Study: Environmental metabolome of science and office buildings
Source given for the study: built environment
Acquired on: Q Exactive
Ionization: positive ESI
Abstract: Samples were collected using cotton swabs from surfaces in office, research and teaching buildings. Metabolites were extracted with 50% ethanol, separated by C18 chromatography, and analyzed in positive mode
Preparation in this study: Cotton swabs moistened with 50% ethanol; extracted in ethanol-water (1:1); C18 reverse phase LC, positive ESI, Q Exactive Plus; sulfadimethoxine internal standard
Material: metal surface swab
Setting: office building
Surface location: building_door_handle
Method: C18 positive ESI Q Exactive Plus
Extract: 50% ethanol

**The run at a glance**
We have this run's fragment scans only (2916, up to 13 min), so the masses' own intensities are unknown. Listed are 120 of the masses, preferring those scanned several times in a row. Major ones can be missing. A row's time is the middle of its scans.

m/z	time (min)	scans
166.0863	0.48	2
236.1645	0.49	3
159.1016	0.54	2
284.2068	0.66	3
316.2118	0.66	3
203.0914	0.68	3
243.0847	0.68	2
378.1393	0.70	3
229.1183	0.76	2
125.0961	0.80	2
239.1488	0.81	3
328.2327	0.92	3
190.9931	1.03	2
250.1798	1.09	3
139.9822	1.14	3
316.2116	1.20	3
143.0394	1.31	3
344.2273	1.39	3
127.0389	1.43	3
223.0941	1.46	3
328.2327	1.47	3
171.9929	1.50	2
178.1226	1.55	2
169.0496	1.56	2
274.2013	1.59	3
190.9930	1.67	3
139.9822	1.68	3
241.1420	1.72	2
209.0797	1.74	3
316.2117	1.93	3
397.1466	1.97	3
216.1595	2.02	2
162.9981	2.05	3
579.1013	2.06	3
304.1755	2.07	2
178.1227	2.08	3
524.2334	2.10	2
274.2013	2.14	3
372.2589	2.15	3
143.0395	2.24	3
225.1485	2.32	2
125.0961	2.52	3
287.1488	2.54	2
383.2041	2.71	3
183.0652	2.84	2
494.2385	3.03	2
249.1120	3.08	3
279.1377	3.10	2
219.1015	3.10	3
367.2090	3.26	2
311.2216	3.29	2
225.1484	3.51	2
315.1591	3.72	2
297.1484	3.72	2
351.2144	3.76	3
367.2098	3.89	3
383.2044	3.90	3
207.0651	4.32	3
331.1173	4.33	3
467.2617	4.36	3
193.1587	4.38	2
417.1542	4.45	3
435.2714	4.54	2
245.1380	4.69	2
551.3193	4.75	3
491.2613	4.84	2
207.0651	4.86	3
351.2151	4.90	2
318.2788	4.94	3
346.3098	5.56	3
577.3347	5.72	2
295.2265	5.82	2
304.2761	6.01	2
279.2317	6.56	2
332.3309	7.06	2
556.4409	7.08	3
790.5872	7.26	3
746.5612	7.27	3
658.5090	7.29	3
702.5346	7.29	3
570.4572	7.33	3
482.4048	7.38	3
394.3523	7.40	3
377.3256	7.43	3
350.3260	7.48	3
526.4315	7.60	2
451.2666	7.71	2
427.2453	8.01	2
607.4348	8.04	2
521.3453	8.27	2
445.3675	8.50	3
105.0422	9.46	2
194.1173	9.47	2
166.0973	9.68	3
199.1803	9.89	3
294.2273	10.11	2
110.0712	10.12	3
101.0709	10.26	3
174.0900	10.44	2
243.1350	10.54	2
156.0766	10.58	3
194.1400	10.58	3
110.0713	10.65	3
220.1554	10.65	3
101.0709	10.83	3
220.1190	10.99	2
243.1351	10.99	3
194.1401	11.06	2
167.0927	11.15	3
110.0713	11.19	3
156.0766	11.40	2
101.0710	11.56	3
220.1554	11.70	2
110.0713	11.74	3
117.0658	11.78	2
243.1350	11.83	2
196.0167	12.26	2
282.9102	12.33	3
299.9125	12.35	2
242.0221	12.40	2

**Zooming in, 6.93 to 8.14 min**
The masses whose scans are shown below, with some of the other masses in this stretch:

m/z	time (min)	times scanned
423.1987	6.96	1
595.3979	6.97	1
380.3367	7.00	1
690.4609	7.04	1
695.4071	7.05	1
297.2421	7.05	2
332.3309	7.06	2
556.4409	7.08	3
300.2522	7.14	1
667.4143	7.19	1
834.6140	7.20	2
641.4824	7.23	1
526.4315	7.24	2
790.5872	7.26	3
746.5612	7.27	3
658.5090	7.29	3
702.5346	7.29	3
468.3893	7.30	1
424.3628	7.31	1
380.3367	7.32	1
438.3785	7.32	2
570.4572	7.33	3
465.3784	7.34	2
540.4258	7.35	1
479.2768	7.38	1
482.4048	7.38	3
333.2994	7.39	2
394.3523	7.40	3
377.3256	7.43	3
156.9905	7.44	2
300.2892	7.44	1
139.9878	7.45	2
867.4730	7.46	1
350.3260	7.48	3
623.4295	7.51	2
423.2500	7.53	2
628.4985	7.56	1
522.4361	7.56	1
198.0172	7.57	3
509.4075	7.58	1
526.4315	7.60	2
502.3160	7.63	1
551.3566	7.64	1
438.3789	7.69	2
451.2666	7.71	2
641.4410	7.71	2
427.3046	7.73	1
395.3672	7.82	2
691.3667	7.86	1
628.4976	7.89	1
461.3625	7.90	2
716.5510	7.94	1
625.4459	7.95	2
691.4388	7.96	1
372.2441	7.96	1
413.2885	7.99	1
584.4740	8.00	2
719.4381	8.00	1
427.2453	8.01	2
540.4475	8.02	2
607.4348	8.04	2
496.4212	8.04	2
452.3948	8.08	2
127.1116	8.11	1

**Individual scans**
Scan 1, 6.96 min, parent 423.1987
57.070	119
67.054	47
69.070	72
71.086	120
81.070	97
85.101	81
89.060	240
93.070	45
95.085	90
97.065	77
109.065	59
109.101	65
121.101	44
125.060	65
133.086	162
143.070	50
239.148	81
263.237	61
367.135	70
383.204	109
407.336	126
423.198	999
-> C20H32NaO8+; most likely C20H32O8 as [M+Na]+. No structure assigned. Class: Carboxylic acids and derivatives. This ion alone may not settle the call.
Assigned peaks:
  423.198: precursor
  367.135: C16H24NaO8+ (C4H8 lost)
  239.148: C10H23O6+ (C10H9NaO2 lost)
  143.070: C7H11O3+
  133.086: C6H13O3+
  125.060: C7H9O2+
  121.101: C9H13+
  109.101: C8H13+
  109.065: C7H9O+
  97.065: C6H9O+
  95.085: C7H11+
  93.070: C7H9+
  89.060: C4H9O2+
  85.101: C6H13+
  81.070: C6H9+
  71.086: C5H11+
  69.070: C5H9+
  67.054: C5H7+
  57.070: C4H9+

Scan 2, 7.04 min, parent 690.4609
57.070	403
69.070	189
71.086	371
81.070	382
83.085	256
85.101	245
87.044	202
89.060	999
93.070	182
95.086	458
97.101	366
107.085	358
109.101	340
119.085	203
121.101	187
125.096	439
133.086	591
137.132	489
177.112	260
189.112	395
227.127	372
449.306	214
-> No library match. No confident formula. By mass alone: 137.132 C10H17+, 133.086 C6H13O3+, 121.101 C9H13+, 119.085 C9H11+, 109.101 C8H13+, 107.085 C8H11+, 97.101 C7H13+, 95.086 C7H11+, 93.070 C7H9+, 89.060 C4H9O2+, 87.044 C4H7O2+, 85.101 C6H13+, 83.085 C6H11+, 81.070 C6H9+, 71.086 C5H11+, 69.070 C5H9+, 57.070 C4H9+. Possible markers: 133.086 (polyethylene glycol unit), 89.060 (polyethylene glycol unit).

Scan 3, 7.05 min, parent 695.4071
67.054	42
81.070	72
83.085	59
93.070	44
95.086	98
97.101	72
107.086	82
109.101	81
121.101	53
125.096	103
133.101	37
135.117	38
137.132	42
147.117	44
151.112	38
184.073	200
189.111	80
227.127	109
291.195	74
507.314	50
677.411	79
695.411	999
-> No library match. No confident formula. By mass alone: 151.112 C10H15O+, 147.117 C11H15+, 137.132 C10H17+, 135.117 C10H15+, 133.101 C10H13+, 121.101 C9H13+, 109.101 C8H13+, 107.086 C8H11+, 97.101 C7H13+, 95.086 C7H11+, 93.070 C7H9+, 83.085 C6H11+, 81.070 C6H9+, 67.054 C5H7+.

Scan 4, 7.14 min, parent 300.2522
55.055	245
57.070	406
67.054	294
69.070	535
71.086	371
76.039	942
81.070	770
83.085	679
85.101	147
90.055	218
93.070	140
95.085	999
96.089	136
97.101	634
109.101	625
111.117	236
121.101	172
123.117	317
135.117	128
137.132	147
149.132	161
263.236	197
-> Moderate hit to Gly-C15:0, CCCCCCCCCCCCCCC(=O)NCC(=O)O; C17H33NO3 as [M+H]+. The formula is firmer than the structure. Branching and double-bond position are not determined by this spectrum. (Organic acids and derivatives > Carboxylic acids and derivatives).
Assigned peaks:
  123.117: C9H15+ (C8H19NO3 lost)
  109.101: C8H13+ (C9H21NO3 lost)
  97.101: C7H13+
  95.085: C7H11+
  93.070: C7H9+
  85.101: C6H13+
  83.085: C6H11+
  81.070: C6H9+
  76.039: C2H6NO2+
  71.086: C5H11+
  69.070: C5H9+
  67.054: C5H7+
  57.070: C4H9+
  55.055: C4H7+

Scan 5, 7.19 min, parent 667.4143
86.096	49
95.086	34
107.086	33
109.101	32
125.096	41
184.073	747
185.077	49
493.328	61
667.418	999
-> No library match. No confident formula. By mass alone: 86.096 C5H12N+.

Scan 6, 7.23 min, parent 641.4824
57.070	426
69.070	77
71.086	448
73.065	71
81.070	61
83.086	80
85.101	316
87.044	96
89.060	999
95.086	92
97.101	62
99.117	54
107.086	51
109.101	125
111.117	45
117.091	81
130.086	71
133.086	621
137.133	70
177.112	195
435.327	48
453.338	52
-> C33H69O11+; most likely C33H68O11 as [M+H]+. No structure assigned. Class: Organooxygen compounds.
Assigned peaks:
  177.112: C8H17O4+
  137.133: C10H17+
  133.086: C6H13O3+
  117.091: C6H13O2+
  111.117: C8H15+
  109.101: C8H13+
  107.086: C8H11+
  99.117: C7H15+
  97.101: C7H13+
  95.086: C7H11+
  89.060: C4H9O2+
  87.044: C4H7O2+
  85.101: C6H13+
  83.086: C6H11+
  81.070: C6H9+
  73.065: C4H9O+
  71.086: C5H11+
  69.070: C5H9+
  57.070: C4H9+

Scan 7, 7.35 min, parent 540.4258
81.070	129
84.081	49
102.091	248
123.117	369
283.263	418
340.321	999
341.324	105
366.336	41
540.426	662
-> C31H58NO6+; most likely C31H57NO6 as [M+H]+. No structure assigned. Class: Fatty Acyls.
Possible structures for C31H57NO6 [M+H]+ (probability):
  CCCCCCCCCCCCCCCC(=O)OCCN1C(C)(C)CC(OC(=O)CCC(=O)O)CC1(C)C (in silico): 0.23
  other: 0.77
Assigned peaks:
  540.426: precursor
  366.336: C23H44NO2+ (C8H14O4 lost)
  340.321: C21H42NO2+
  283.263: C18H35O2+
  123.117: C9H15+
  102.091: C5H12NO+
  84.081: C5H10N+
  81.070: C6H9+

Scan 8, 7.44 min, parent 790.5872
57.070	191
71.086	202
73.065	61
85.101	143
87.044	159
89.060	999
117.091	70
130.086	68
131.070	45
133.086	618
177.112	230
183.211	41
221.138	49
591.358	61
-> C39H84NO14+; most likely C39H80O14 as [M+NH4]+. No structure assigned. Class: Organooxygen compounds.
Possible structures for C39H80O14 [M+NH4]+ (probability):
  CCCCCCCCCCCCCOCCOCCOCCOCCOCCOCCOCCOCCOCCOCCOCCOCCOCCO: 0.26
  CC(C)CCCCCCCCCCOCCOCCOCCOCCOCCOCCOCCOCCOCCOCCOCCOCCOCCO: 0.05
  other: 0.69
Assigned peaks:
  591.358: C26H55O14+ (C13H29N lost)
  221.138: C10H21O5+
  183.211: C13H27+
  177.112: C8H17O4+
  133.086: C6H13O3+
  131.070: C6H11O3+
  117.091: C6H13O2+
  89.060: C4H9O2+
  87.044: C4H7O2+
  85.101: C6H13+
  73.065: C4H9O+
  71.086: C5H11+
  57.070: C4H9+

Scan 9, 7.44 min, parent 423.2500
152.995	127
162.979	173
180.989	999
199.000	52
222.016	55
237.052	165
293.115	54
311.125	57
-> [M+H]+ of C20H39O7P, probably dibutyl 2-dibutoxyphosphorylbutanedioate, CCCCOC(=O)CC(C(=O)OCCCC)P(=O)(OCCCC)OCCCC.
Possible structures for C20H39O7P [M+H]+ (probability):
  dibutyl 2-dibutoxyphosphorylbutanedioate, CCCCOC(=O)CC(C(=O)OCCCC)P(=O)(OCCCC)OCCCC: 0.75
  other: 0.25
Assigned peaks:
  311.125: C12H24O7P+ (C8H16 lost)
  293.115: C12H22O6P+ (C8H18O lost)
  237.052: C8H14O6P+ (C12H26O lost)
  199.000: C4H8O7P+
  180.989: C4H6O6P+
  162.979: C4H4O5P+
  152.995: C3H6O5P+

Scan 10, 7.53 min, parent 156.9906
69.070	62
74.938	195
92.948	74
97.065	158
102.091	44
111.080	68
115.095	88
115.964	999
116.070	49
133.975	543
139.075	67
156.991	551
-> Likely inorganic or metal-containing ion. A better scan would help confirm this.

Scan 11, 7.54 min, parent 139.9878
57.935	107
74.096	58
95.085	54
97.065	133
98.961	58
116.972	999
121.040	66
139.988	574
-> Likely inorganic or metal-containing ion. A better scan would help confirm this.

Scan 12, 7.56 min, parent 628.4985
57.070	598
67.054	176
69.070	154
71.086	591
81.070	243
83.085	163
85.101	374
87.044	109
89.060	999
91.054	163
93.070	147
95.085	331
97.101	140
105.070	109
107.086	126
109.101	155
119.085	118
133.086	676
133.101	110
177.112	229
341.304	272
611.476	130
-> C32H70NO10+; most likely C32H66O10 as [M+NH4]+. No structure assigned. Class: Organooxygen compounds.
Possible structures for C32H66O10 [M+NH4]+ (probability):
  CCCCCCCCCCCCCCOCCOCCOCCOCCOCCOCCOCCOCCOCCO: 0.50
  other: 0.50
Assigned peaks:
  341.304: C21H41O3+
  177.112: C8H17O4+
  133.101: C10H13+
  133.086: C6H13O3+
  119.085: C9H11+
  109.101: C8H13+
  107.086: C8H11+
  105.070: C8H9+
  97.101: C7H13+
  95.085: C7H11+
  93.070: C7H9+
  91.054: C7H7+
  89.060: C4H9O2+
  87.044: C4H7O2+
  85.101: C6H13+
  83.085: C6H11+
  81.070: C6H9+
  71.086: C5H11+
  69.070: C5H9+
  67.054: C5H7+
  57.070: C4H9+

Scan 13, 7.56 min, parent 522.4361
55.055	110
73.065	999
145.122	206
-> Best ion formula, uncertain: C28H60NO7+. This ion alone may not settle the call.
Assigned peaks:
  145.122: C8H17O2+
  73.065: C4H9O+
  55.055: C4H7+

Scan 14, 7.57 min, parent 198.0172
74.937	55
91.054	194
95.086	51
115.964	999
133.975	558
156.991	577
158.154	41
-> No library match. No confident formula.

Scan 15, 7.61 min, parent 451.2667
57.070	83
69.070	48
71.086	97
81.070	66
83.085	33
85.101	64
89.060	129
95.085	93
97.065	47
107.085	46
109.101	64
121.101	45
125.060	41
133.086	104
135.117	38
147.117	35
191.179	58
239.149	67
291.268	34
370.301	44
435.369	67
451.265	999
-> Best ion formula, uncertain: C23H40NaO7+. This ion alone may not settle the call.
Assigned peaks:
  451.265: precursor
  291.268: C20H35O+ (C3H5NaO6 lost)
  239.149: C10H23O6+
  191.179: C14H23+
  147.117: C11H15+
  135.117: C10H15+
  133.086: C6H13O3+
  125.060: C7H9O2+
  121.101: C9H13+
  109.101: C8H13+
  107.085: C8H11+
  97.065: C6H9O+
  95.085: C7H11+
  89.060: C4H9O2+
  85.101: C6H13+
  83.085: C6H11+
  81.070: C6H9+
  71.086: C5H11+
  69.070: C5H9+
  57.070: C4H9+

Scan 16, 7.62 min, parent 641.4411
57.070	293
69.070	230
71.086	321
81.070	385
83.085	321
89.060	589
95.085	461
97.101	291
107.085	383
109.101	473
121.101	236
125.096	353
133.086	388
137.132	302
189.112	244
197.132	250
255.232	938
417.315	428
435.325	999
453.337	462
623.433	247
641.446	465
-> Best ion formula, uncertain: C39H61O7+. A better scan would help confirm this.
Assigned peaks:
  641.446: precursor
  453.337: C30H45O3+ (C9H16O4 lost)
  435.325: C30H43O2+
  417.315: C30H41O+
  255.232: C16H31O2+
  197.132: C15H17+
  189.112: C9H17O4+
  137.132: C10H17+
  121.101: C9H13+
  109.101: C8H13+
  107.085: C8H11+
  97.101: C7H13+
  95.085: C7H11+
  83.085: C6H11+
  81.070: C6H9+
  71.086: C5H11+
  69.070: C5H9+
  57.070: C4H9+

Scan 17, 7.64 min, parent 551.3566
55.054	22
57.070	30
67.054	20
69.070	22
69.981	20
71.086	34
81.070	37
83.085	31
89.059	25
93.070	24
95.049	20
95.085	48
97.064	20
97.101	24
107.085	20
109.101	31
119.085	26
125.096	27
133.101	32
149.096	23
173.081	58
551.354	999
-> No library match. Ranked ion formulas (unconfirmed): C31H51O8+ 0.90. The first would be C31H50O8 as [M+H]+. Under C31H51O8+: assigned product ions: 173.081 C8H13O4+, 149.096 C10H13O+, 133.101 C10H13+, 119.085 C9H11+, 109.101 C8H13+, 107.085 C8H11+, 97.101 C7H13+, 97.064 C6H9O+, 95.085 C7H11+, 95.049 C6H7O+, 93.070 C7H9+, 83.085 C6H11+, 81.070 C6H9+, 71.086 C5H11+, 69.070 C5H9+, 67.054 C5H7+, 57.070 C4H9+, 55.054 C4H7+.

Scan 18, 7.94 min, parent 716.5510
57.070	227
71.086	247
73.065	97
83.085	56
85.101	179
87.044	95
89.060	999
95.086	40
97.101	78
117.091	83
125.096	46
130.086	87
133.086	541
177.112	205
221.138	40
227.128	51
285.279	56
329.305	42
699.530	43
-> Tentatively CCCCCCCCCCCCCCOCCOCCOCCOCCOCCOCCOCCOCCOCCOCCOCCO or a related isomer (C36H74O12, [M+NH4]+). Class: Organooxygen compounds.
Assigned peaks:
  329.305: C20H41O3+
  285.279: C18H37O2+
  227.128: C12H19O4+
  221.138: C10H21O5+
  177.112: C8H17O4+
  133.086: C6H13O3+
  117.091: C6H13O2+
  97.101: C7H13+
  95.086: C7H11+
  89.060: C4H9O2+
  87.044: C4H7O2+
  85.101: C6H13+
  83.085: C6H11+
  73.065: C4H9O+
  71.086: C5H11+
  57.070: C4H9+

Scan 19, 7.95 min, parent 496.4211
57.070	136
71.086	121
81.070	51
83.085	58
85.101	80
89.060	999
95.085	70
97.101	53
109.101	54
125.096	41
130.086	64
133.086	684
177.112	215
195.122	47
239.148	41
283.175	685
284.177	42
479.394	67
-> Best ion formula, uncertain: C26H58NO7+.
Possible structures for C26H54O7 [M+NH4]+ (probability):
  3,6,9,12,15,18-Hexaoxadotriacontan-1-ol, CCCCCCCCCCCCCCOCCOCCOCCOCCOCCOCCO: 0.41
  other: 0.59
Assigned peaks:
  479.394: C26H55O7+ (NH3 lost)
  283.175: C12H27O7+
  239.148: C10H23O6+
  195.122: C8H19O5+
  109.101: C8H13+
  97.101: C7H13+
  95.085: C7H11+
  85.101: C6H13+
  83.085: C6H11+
  81.070: C6H9+
  71.086: C5H11+
  57.070: C4H9+

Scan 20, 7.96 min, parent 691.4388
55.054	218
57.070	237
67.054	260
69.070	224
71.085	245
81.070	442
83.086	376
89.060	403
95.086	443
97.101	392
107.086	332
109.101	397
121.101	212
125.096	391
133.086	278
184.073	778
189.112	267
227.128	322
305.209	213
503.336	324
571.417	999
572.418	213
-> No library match. Ranked ion formulas (unconfirmed): C37H64NaO10+ 0.59. The first would be C37H64O10 as [M+Na]+. Under C37H64NaO10+: fragment formulas: 571.417 C30H60NaO8+, 503.336 C30H47O6+, 305.209 C17H30NaO3+, 227.128 C12H19O4+, 189.112 C9H17O4+, 121.101 C9H13+, 109.101 C8H13+, 107.086 C8H11+, 97.101 C7H13+, 95.086 C7H11+, 83.086 C6H11+, 81.070 C6H9+, 71.085 C5H11+, 69.070 C5H9+, 67.054 C5H7+, 57.070 C4H9+, 55.054 C4H7+.

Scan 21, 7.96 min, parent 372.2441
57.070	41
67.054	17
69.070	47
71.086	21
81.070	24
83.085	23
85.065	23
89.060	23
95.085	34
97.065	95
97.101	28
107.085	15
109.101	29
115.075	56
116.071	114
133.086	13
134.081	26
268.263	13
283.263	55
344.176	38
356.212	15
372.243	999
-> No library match. No confident formula. By mass alone: 134.081 C5H12NO3+, 133.086 C6H13O3+, 116.071 C5H10NO2+, 115.075 C6H11O2+, 109.101 C8H13+, 107.085 C8H11+, 97.101 C7H13+, 97.065 C6H9O+, 95.085 C7H11+, 89.060 C4H9O2+, 85.065 C5H9O+, 83.085 C6H11+, 81.070 C6H9+, 71.086 C5H11+, 69.070 C5H9+, 67.054 C5H7+, 57.070 C4H9+. Possible markers: 89.060 (polyethylene glycol unit).

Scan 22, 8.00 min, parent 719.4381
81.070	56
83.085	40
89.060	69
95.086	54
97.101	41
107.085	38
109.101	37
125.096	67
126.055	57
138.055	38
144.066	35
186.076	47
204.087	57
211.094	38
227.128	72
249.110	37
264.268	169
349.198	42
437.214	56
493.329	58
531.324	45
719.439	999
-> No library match. No confident formula. By mass alone: 144.066 C6H10NO3+, 138.055 C7H8NO2+, 126.055 C6H8NO2+, 109.101 C8H13+, 107.085 C8H11+, 97.101 C7H13+, 95.086 C7H11+, 89.060 C4H9O2+, 83.085 C6H11+, 81.070 C6H9+. Possible markers: 89.060 (polyethylene glycol unit).

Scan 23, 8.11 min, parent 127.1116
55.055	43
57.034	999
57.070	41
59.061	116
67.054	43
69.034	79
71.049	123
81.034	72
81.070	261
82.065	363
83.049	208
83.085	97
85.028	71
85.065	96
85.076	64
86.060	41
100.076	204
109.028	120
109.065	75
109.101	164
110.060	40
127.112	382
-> C8H15O+; most likely C8H14O as [M+H]+. No structure assigned.
Possible structures for C8H14O [M+H]+ (probability):
  octenal, CCCCCC=CC=O: 0.47
  Oct-1-en-3-one, C=CC(=O)CCCCC: 0.05
  5-methylhept-2-enal, CCC(C)CC=CC=O: 0.04
  4-ethylhex-2-enal, CCC(C=CC=O)CC: 0.03
  other: 0.41
Assigned peaks:
  127.112: precursor
  109.101: C8H13+ (H2O lost)
  85.065: C5H9O+ (C3H6 lost)
  83.085: C6H11+ (C2H4O lost)
  83.049: C5H7O+ (C3H8 lost)
  81.070: C6H9+ (C2H6O lost)
  71.049: C4H7O+ (C4H8 lost)
  69.034: C4H5O+ (C4H10 lost)
  67.054: C5H7+ (C3H8O lost)
  57.070: C4H9+ (C4H6O lost)
  57.034: C3H5O+ (C5H10 lost)
  55.055: C4H7+ (C4H8O lost)

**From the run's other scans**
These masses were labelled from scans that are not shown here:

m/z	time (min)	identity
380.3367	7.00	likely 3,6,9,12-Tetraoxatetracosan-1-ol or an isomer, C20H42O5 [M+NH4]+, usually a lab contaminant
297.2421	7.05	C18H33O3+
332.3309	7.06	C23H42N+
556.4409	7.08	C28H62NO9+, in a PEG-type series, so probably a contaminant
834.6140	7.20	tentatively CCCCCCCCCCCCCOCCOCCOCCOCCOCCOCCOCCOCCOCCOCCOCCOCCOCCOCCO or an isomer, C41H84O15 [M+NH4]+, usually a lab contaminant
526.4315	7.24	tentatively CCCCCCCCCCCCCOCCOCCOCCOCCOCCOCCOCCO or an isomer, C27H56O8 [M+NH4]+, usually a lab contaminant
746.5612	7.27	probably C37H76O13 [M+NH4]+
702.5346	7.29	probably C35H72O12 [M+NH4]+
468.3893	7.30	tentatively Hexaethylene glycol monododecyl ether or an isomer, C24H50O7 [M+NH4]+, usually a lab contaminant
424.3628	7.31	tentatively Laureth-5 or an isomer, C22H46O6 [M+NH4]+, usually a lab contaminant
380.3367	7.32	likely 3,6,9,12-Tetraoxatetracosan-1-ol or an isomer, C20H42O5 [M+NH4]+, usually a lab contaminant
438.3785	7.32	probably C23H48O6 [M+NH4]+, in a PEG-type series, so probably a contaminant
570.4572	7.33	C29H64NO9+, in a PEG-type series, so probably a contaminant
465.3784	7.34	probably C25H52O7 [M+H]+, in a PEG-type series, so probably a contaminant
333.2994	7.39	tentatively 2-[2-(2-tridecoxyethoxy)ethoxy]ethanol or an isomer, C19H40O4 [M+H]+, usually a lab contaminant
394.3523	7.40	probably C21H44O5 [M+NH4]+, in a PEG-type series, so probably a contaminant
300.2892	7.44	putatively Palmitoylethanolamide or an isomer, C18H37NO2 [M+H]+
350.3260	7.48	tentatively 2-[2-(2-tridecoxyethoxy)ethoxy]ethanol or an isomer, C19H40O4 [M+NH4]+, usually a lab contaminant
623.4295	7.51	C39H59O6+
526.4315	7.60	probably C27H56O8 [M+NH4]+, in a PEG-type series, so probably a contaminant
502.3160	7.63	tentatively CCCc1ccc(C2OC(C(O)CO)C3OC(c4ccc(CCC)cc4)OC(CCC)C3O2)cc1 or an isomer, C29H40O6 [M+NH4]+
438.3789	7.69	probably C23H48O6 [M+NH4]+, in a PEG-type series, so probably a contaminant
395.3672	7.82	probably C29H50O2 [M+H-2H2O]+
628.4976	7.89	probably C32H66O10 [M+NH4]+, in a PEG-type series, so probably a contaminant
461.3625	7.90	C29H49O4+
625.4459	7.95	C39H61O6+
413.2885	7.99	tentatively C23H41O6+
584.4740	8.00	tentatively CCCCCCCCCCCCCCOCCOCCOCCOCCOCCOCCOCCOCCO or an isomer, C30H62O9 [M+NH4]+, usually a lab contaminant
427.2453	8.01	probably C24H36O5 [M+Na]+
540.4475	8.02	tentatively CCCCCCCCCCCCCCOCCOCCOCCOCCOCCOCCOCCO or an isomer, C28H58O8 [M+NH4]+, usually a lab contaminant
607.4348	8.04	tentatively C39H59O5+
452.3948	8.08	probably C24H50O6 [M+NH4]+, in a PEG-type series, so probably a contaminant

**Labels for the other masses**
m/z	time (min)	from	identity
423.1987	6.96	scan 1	probably C20H32O8 [M+Na]+
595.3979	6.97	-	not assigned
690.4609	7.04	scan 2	not assigned
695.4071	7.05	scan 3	not assigned
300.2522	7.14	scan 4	tentatively Gly-C15:0 or an isomer, C17H33NO3 [M+H]+
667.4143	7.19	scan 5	not assigned
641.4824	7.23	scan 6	probably C33H68O11 [M+H]+, in a PEG-type series, so probably a contaminant
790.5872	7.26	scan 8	probably C39H80O14 [M+NH4]+
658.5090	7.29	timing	probably [M+NH4]+ of the molecule that gives 641.4824 (C33H68O11), in a PEG-type series, so probably a contaminant
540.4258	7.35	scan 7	probably C31H57NO6 [M+H]+
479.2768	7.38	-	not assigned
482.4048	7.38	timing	probably [M+NH4]+ of the molecule that gives 465.3784 (C25H52O7), in a PEG-type series, so probably a contaminant
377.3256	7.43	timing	probably [M+H]+ of the molecule that gives 394.3523 (C21H44O5), in a PEG-type series, so probably a contaminant
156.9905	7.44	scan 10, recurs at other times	probably an inorganic or metal-containing ion (perhaps background, or a peak's tail)
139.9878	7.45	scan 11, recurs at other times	probably an inorganic or metal-containing ion (perhaps background, or a peak's tail)
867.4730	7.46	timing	probably [2M+Na]+ of the molecule that gives 423.2500 (likely dibutyl 2-dibutoxyphosphorylbutanedioate), usually a lab contaminant
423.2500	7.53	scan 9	likely dibutyl 2-dibutoxyphosphorylbutanedioate, C20H39O7P [M+H]+, usually a lab contaminant
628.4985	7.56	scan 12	probably C32H66O10 [M+NH4]+, in a PEG-type series, so probably a contaminant
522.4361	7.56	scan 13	tentatively C28H60NO7+
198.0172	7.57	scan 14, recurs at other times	not assigned (perhaps background, or a peak's tail)
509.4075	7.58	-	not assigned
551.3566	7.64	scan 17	not assigned
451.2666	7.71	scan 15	tentatively C23H40NaO7+
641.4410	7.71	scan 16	tentatively C39H61O7+
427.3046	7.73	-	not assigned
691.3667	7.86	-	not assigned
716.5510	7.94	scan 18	tentatively CCCCCCCCCCCCCCOCCOCCOCCOCCOCCOCCOCCOCCOCCOCCOCCO or an isomer, C36H74O12 [M+NH4]+, usually a lab contaminant
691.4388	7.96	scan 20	not assigned
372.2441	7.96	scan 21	not assigned
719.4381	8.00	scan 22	not assigned
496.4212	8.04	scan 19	tentatively C26H58NO7+, in a PEG-type series, so probably a contaminant
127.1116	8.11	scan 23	probably C8H14O [M+H]+

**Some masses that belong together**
- At 7.23 min, 2 masses probably come from one molecule, C33H68O11, in a PEG-type series, so probably a contaminant: 641.4824 [M+H]+ and 658.5090 [M+NH4]+.
- At 7.34 min, 2 masses probably come from one molecule, C25H52O7, in a PEG-type series, so probably a contaminant: 465.3784 [M+H]+ and 482.4048 [M+NH4]+.
- At 7.40 min, 2 masses probably come from one molecule, C21H44O5, in a PEG-type series, so probably a contaminant: 394.3523 [M+NH4]+ and 377.3256 [M+H]+.
- At 7.53 min, 2 masses probably come from one molecule, likely dibutyl 2-dibutoxyphosphorylbutanedioate (C20H39O7P), usually a lab contaminant: 423.2500 [M+H]+ and 867.4730 [2M+Na]+.